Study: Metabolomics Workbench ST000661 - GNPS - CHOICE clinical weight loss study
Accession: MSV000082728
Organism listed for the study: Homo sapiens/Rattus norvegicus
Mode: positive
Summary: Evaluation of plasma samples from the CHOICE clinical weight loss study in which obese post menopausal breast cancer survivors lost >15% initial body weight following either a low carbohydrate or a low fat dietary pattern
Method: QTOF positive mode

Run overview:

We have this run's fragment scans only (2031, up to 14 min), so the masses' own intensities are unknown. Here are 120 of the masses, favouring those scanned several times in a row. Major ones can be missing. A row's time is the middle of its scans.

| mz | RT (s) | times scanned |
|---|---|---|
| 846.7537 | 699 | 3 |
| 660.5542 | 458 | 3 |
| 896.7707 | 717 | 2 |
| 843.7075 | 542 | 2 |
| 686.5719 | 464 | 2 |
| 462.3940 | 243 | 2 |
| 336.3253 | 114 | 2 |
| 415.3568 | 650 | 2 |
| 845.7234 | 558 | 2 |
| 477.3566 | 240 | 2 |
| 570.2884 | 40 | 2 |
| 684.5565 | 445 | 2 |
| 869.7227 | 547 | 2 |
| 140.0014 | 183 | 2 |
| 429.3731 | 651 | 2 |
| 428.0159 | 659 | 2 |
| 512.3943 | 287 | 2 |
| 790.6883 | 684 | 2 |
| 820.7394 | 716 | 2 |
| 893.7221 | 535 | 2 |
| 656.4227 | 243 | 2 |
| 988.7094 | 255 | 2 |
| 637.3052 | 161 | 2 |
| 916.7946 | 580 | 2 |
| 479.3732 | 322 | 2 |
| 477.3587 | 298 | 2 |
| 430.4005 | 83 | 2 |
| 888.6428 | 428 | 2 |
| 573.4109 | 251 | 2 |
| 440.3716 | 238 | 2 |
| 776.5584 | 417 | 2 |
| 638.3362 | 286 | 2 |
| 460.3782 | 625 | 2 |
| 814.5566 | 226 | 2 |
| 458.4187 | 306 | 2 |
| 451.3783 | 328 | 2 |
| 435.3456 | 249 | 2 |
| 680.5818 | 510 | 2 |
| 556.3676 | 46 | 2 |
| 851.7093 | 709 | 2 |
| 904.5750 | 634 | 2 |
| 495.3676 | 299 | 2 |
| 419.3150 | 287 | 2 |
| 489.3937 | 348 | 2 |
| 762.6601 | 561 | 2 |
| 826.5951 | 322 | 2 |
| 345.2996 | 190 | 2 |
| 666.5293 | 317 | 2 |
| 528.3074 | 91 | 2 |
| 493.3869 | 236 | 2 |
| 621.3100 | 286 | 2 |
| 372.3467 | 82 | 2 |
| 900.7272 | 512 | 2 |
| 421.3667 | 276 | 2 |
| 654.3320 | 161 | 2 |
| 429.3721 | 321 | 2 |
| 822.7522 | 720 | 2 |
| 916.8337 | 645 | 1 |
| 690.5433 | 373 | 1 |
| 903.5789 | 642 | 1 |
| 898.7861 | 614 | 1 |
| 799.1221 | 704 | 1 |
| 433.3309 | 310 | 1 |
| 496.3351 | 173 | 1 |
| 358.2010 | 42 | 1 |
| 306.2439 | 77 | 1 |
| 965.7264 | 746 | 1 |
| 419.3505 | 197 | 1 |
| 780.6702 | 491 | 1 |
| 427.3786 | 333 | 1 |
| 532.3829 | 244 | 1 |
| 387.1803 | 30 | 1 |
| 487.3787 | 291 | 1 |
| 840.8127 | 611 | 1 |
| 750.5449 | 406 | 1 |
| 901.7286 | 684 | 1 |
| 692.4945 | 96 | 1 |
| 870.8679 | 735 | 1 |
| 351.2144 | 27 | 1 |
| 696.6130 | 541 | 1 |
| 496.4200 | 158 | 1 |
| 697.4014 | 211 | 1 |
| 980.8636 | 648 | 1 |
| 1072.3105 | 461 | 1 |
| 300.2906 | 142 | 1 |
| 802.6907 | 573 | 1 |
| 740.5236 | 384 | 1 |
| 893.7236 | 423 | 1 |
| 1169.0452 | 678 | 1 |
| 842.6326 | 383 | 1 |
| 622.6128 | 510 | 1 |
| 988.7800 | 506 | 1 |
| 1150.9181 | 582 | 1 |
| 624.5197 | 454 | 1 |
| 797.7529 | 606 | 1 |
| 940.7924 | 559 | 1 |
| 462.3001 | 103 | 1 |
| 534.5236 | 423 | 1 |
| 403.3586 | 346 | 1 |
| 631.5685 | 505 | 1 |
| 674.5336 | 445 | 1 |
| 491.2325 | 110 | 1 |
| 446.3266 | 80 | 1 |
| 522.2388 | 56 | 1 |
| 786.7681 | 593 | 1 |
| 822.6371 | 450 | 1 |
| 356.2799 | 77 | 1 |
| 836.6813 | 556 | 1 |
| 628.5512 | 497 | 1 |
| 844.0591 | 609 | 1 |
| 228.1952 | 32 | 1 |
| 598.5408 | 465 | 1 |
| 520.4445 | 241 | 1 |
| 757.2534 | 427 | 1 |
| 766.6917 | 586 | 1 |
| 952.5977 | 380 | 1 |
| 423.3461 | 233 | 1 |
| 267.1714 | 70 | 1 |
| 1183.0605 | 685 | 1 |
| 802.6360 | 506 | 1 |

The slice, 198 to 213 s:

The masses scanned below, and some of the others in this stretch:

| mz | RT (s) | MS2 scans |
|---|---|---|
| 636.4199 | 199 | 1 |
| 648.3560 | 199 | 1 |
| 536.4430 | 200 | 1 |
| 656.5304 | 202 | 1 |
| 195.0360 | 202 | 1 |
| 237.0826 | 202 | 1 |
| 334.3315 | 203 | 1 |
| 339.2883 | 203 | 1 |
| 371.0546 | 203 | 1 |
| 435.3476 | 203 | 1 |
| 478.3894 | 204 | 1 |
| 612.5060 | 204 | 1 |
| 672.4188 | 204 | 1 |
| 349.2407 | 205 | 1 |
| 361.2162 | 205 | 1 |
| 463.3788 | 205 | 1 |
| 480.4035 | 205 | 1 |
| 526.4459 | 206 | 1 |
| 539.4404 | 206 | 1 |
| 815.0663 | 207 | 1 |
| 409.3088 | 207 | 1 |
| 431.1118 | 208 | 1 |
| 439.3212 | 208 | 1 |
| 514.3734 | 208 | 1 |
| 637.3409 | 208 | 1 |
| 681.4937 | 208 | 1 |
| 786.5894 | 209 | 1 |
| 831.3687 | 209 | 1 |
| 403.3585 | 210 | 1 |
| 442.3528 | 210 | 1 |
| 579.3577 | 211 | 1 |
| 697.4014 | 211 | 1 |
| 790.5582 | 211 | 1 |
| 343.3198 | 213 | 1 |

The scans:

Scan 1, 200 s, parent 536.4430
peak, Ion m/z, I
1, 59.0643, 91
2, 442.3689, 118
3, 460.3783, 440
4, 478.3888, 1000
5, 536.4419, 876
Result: Ranked ion formulas (unconfirmed): C31H58N3O4+ 0.24.

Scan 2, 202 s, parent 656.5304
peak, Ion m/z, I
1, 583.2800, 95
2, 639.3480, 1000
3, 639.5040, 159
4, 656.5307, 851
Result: Tentative composition C34H74NO10+.

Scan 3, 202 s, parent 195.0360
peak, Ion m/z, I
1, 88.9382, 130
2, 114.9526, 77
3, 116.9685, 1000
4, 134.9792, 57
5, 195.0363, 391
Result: Likely inorganic or metal-containing ion. Confidence 0.80.

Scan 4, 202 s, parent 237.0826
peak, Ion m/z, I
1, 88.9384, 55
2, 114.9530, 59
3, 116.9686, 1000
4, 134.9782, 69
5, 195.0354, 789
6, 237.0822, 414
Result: Likely inorganic or metal-containing ion. Confidence 0.93.

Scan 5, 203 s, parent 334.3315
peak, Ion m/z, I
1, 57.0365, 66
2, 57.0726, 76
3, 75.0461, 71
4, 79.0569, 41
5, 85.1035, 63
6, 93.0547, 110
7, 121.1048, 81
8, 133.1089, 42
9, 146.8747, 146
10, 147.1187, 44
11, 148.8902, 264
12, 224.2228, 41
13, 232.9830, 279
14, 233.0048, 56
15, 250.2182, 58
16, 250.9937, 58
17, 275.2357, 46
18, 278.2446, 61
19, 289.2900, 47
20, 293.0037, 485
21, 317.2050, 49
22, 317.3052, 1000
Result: A weak lead: MG O-16:0, C19H40O3, [M+NH4]+.

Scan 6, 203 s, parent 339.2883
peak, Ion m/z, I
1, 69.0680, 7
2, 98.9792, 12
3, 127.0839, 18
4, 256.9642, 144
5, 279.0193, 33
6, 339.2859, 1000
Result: Tentative composition C19H40NaO3+. This ion alone may not settle the call.

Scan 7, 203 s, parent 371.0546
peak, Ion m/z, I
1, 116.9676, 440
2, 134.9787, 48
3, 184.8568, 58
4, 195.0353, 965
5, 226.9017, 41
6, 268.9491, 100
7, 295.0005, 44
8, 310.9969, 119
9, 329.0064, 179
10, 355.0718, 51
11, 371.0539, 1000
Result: Likely metal adduct ion. Confidence 0.78.

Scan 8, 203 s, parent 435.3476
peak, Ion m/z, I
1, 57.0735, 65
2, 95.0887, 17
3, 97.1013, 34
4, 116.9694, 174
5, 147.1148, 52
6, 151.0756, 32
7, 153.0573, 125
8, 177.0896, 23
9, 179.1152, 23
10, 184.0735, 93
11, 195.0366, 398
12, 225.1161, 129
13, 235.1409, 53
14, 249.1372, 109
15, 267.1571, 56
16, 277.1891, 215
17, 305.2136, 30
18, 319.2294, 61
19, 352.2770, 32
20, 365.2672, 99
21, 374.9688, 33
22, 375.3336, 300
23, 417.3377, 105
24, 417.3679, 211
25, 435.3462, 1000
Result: Tentative composition C27H47O4+.

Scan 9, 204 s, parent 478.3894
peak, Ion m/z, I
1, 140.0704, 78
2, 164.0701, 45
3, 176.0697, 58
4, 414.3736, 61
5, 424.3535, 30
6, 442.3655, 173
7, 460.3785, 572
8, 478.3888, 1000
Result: The ion is C29H52NO4+. Confidence 0.99.
Assigned peaks:
- 478.3888 C29H52NO4+ precursor
- 460.3785 C29H50NO3+
- 414.3736 C28H48NO+
- 164.0701 C9H10NO2+
- 140.0704 C7H10NO2+

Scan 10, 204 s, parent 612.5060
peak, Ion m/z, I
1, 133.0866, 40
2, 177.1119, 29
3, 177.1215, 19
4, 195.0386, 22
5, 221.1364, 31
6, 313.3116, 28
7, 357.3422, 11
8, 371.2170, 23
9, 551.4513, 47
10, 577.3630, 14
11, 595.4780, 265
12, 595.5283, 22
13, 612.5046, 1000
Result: Tentative composition C32H70NO9+. Confidence 0.52.
Candidates for C32H66O9 [M+NH4]+, with the chance of each:
- CCCCCCCCCCCCCCCCOCCOCCOCCOCCOCCOCCOCCOCCO (0.39)
- none of these (0.61)
Assigned peaks:
- 612.5046 C32H70NO9+ precursor
- 595.4780 C32H67O9+
- 551.4513 C30H63O8+
- 313.3116 C20H41O2+

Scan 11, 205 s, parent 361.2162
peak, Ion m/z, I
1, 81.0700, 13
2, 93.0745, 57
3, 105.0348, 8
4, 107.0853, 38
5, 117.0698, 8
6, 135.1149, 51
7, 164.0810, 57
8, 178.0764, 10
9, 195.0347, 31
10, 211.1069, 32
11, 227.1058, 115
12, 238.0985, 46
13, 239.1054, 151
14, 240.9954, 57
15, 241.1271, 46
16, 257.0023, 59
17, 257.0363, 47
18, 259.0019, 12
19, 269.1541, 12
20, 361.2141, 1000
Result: Small ions: 117.0698 C9H9+, 107.0853 C8H11+, 81.0700 C6H9+.

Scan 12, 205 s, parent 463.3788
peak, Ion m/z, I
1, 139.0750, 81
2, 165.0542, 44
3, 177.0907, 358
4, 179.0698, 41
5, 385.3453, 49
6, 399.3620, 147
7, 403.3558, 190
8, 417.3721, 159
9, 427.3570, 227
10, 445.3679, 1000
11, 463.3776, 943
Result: The ion is C29H51O4+. Confidence 1.00.
Assigned peaks:
- 463.3776 C29H51O4+ precursor
- 445.3679 C29H49O3+
- 427.3570 C29H47O2+
- 417.3721 C28H49O2+
- 403.3558 C27H47O2+
- 399.3620 C28H47O+
- 385.3453 C27H45O+
- 179.0698 C10H11O3+
- 177.0907 C11H13O2+
- 165.0542 C9H9O3+
- 139.0750 C8H11O2+

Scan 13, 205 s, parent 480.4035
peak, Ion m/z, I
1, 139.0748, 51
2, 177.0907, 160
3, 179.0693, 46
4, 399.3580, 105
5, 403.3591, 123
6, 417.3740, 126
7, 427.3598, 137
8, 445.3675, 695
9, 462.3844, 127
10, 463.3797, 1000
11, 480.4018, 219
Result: The ion is C29H54NO4+. Confidence 1.00.
Assigned peaks:
- 480.4018 C29H54NO4+ precursor
- 463.3797 C29H51O4+
- 445.3675 C29H49O3+
- 427.3598 C29H47O2+
- 417.3740 C28H49O2+
- 403.3591 C27H47O2+
- 177.0907 C11H13O2+
- 139.0748 C8H11O2+

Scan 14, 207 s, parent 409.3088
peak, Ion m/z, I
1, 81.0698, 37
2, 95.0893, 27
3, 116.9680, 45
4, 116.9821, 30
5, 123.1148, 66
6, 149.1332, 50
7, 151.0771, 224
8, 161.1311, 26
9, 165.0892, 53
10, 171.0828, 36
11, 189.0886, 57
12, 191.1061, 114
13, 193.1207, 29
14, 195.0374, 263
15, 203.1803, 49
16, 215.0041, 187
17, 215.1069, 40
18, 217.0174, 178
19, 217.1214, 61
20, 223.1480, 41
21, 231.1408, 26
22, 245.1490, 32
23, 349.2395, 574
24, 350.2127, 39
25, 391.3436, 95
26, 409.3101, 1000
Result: Small ions: 149.1332 C11H17+, 81.0698 C6H9+.

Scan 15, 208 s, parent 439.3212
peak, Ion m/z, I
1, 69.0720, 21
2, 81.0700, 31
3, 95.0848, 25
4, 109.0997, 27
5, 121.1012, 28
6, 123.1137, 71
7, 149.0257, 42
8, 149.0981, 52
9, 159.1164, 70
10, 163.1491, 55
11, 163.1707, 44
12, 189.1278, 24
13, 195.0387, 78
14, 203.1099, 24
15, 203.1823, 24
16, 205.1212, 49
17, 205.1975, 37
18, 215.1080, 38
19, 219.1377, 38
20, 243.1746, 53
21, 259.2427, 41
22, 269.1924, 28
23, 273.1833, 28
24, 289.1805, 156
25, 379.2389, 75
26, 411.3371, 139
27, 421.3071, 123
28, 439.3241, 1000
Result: Small ions: 163.1491 C12H19+, 159.1164 C12H15+, 121.1012 C9H13+, 95.0848 C7H11+, 81.0700 C6H9+.

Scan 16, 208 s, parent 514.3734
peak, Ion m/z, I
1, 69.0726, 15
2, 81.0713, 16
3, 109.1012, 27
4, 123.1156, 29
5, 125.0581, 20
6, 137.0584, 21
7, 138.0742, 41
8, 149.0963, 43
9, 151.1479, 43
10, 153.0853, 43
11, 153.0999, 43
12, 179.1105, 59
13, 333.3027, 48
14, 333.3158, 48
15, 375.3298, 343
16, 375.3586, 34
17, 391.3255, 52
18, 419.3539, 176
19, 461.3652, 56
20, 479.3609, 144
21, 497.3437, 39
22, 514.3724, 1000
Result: Tentative composition C28H52NO7+. A better scan would help confirm this.

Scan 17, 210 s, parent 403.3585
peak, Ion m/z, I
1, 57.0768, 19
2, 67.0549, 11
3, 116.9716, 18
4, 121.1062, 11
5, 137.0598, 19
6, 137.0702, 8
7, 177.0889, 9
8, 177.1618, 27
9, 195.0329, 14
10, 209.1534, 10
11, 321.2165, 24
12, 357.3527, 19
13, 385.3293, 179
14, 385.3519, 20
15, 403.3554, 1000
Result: Tentative composition C27H47O2+. May be an in-source fragment.

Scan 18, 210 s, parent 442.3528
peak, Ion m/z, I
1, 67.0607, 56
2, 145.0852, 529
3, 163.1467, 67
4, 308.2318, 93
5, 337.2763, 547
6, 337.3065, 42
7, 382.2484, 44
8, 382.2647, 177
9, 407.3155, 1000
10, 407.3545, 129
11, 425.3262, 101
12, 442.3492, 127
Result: The ion is C25H48NO5+. Confidence 0.97.
Assigned peaks:
- 442.3492 C25H48NO5+ precursor
- 425.3262 C25H45O5+
- 407.3155 C25H43O4+
- 337.2763 C24H35N+•
- 145.0852 C7H13O3+

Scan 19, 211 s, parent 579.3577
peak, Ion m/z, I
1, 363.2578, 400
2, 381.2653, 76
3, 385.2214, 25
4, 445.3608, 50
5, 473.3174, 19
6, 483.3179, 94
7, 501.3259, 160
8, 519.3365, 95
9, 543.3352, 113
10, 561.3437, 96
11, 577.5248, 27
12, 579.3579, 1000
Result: Mass differences fit 2 H2O to 543.3352, C2H4O2 to 519.3365. Ranked ion formulas (unconfirmed): C30H51N4O5S+ 0.29.

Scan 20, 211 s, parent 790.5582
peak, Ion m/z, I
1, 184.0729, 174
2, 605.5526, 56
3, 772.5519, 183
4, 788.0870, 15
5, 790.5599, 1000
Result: The ion is C42H81NO10P+. Confidence 0.92.
Assigned peaks:
- 790.5599 C42H81NO10P+ precursor
- 772.5519 C42H79NO9P+
- 605.5526 C39H73O4+
- 184.0729 C5H15NO4P+

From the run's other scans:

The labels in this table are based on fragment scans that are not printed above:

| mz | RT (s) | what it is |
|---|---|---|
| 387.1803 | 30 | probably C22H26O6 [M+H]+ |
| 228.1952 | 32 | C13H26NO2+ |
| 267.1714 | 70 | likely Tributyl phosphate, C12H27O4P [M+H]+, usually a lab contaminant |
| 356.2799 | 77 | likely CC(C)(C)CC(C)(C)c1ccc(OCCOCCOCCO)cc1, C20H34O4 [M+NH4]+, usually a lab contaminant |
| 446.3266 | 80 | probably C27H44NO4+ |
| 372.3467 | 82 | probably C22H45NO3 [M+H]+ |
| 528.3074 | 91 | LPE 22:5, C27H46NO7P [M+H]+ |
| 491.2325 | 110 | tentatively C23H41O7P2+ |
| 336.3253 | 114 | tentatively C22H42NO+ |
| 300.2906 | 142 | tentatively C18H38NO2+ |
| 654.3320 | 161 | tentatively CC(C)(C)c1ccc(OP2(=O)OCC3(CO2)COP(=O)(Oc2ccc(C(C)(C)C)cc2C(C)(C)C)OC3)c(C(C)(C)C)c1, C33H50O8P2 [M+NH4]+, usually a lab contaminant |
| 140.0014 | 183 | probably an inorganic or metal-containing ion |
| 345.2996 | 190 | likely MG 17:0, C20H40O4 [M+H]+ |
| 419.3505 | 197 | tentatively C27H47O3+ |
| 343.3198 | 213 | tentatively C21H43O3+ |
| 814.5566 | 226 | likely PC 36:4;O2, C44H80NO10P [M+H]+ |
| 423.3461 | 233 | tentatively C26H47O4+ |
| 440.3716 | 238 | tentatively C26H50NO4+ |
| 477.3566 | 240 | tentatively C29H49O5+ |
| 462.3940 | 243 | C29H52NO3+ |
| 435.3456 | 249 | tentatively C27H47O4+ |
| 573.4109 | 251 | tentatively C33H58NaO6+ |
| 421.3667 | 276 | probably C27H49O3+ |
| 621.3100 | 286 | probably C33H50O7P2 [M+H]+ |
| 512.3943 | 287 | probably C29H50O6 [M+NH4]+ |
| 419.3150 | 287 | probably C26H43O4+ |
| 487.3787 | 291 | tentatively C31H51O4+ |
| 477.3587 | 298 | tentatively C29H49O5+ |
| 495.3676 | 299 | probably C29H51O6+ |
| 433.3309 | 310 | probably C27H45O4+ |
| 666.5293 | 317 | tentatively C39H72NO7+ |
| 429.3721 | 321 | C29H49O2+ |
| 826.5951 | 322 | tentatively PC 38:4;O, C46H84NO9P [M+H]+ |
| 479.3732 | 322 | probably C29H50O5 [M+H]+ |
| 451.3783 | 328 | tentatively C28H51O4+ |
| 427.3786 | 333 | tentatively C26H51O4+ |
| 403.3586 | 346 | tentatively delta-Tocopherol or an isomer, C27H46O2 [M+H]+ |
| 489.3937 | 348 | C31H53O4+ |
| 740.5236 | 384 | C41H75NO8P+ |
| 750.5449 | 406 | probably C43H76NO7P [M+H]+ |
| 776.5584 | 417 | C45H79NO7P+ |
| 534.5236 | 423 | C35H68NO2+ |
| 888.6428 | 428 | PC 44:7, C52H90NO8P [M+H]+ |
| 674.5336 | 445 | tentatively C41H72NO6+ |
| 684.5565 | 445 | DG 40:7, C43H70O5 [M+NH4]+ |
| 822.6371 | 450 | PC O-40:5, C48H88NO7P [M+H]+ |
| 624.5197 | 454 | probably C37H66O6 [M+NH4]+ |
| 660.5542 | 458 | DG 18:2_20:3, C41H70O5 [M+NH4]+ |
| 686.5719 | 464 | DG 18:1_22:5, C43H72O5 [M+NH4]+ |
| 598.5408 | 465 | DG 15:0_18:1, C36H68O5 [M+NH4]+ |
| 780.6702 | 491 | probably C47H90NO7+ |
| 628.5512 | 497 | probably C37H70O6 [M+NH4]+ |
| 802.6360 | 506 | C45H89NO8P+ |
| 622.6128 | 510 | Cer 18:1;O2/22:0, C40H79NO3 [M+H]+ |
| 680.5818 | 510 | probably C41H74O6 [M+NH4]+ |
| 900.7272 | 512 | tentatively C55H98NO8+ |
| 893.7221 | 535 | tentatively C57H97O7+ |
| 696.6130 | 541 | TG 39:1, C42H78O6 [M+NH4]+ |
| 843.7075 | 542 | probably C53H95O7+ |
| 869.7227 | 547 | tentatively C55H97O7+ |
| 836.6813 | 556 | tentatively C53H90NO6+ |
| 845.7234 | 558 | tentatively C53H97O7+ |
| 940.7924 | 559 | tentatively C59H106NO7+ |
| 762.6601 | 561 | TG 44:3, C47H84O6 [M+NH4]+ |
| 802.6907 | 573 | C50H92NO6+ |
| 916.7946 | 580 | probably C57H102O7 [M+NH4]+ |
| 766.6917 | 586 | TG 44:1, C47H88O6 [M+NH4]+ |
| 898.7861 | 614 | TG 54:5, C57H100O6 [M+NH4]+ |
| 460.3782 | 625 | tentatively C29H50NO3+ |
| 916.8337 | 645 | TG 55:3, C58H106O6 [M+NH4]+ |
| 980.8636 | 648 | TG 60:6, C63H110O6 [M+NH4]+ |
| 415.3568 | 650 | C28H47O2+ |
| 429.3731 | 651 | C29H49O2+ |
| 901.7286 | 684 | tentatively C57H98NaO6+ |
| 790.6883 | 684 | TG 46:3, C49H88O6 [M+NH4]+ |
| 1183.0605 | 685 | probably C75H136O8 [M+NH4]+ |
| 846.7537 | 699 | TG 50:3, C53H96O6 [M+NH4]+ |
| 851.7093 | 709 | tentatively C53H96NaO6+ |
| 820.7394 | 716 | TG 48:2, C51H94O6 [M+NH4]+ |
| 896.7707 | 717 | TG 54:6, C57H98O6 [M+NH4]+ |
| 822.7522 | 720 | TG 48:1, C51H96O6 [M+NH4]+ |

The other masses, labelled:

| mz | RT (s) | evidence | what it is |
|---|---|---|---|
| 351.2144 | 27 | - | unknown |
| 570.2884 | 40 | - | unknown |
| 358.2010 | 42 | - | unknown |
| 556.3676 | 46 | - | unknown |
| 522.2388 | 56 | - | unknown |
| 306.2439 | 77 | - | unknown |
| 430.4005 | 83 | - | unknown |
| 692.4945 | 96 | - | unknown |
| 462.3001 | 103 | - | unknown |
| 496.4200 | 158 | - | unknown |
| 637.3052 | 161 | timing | probably [M+H]+ of the molecule that gives 654.3320 (C33H50O8P2), usually a lab contaminant |
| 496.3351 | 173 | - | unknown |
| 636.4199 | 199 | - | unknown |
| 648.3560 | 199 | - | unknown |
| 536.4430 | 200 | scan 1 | unknown |
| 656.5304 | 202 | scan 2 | tentatively C34H74NO10+ |
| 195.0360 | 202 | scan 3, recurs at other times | probably an inorganic or metal-containing ion (perhaps background, or a peak's tail) |
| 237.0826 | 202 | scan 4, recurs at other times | probably an inorganic or metal-containing ion (perhaps background, or a peak's tail) |
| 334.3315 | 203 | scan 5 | tentatively MG O-16:0, C19H40O3 [M+NH4]+ |
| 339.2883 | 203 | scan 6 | tentatively C19H40NaO3+ |
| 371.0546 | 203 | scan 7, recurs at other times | probably a metal adduct ion (perhaps background, or a peak's tail) |
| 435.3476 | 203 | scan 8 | tentatively C27H47O4+ |
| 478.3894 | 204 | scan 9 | C29H52NO4+ |
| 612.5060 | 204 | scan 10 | tentatively C32H70NO9+ |
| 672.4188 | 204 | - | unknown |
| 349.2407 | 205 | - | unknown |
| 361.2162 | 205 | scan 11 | unknown |
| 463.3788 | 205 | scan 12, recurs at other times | C29H51O4+ (perhaps background, or a peak's tail) |
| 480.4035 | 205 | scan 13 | C29H54NO4+ |
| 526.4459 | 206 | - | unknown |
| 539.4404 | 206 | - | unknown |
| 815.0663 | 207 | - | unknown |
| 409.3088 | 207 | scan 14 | unknown |
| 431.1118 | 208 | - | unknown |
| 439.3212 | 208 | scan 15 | unknown |
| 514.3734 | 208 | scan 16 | tentatively C28H52NO7+ |
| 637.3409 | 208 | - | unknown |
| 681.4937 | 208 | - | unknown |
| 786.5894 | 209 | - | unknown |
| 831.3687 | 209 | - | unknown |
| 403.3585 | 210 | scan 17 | tentatively C27H47O2+ |
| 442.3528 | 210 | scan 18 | C25H48NO5+ |
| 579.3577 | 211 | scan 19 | unknown |
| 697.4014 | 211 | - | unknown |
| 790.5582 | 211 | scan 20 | C42H81NO10P+ |
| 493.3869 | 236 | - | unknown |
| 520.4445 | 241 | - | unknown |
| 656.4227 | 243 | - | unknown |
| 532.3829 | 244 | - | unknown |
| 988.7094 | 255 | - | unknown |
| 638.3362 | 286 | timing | probably [M+NH4]+ of the molecule that gives 621.3100 (C33H50O7P2) |
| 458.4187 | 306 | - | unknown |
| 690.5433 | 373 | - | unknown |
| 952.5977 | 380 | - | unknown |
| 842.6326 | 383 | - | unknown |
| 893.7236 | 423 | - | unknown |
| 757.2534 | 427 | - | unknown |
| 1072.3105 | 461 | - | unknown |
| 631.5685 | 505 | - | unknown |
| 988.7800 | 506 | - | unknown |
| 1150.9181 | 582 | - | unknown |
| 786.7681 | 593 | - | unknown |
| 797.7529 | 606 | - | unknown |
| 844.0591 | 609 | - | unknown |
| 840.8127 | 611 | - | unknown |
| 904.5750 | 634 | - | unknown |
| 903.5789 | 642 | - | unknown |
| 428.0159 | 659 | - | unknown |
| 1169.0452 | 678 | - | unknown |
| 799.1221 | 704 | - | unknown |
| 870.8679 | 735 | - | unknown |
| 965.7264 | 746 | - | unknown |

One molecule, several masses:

- At 161 s, 2 masses probably come from one molecule, tentatively CC(C)(C)c1ccc(OP2(=O)OCC3(CO2)COP(=O)(Oc2ccc(C(C)(C)C)cc2C(C)(C)C)OC3)c(C(C)(C)C)c1 (C33H50O8P2), usually a lab contaminant: 654.3320 [M+NH4]+ and 637.3052 [M+H]+.
- At 286 s, 2 masses probably come from one molecule, C33H50O7P2: 621.3100 [M+H]+ and 638.3362 [M+NH4]+.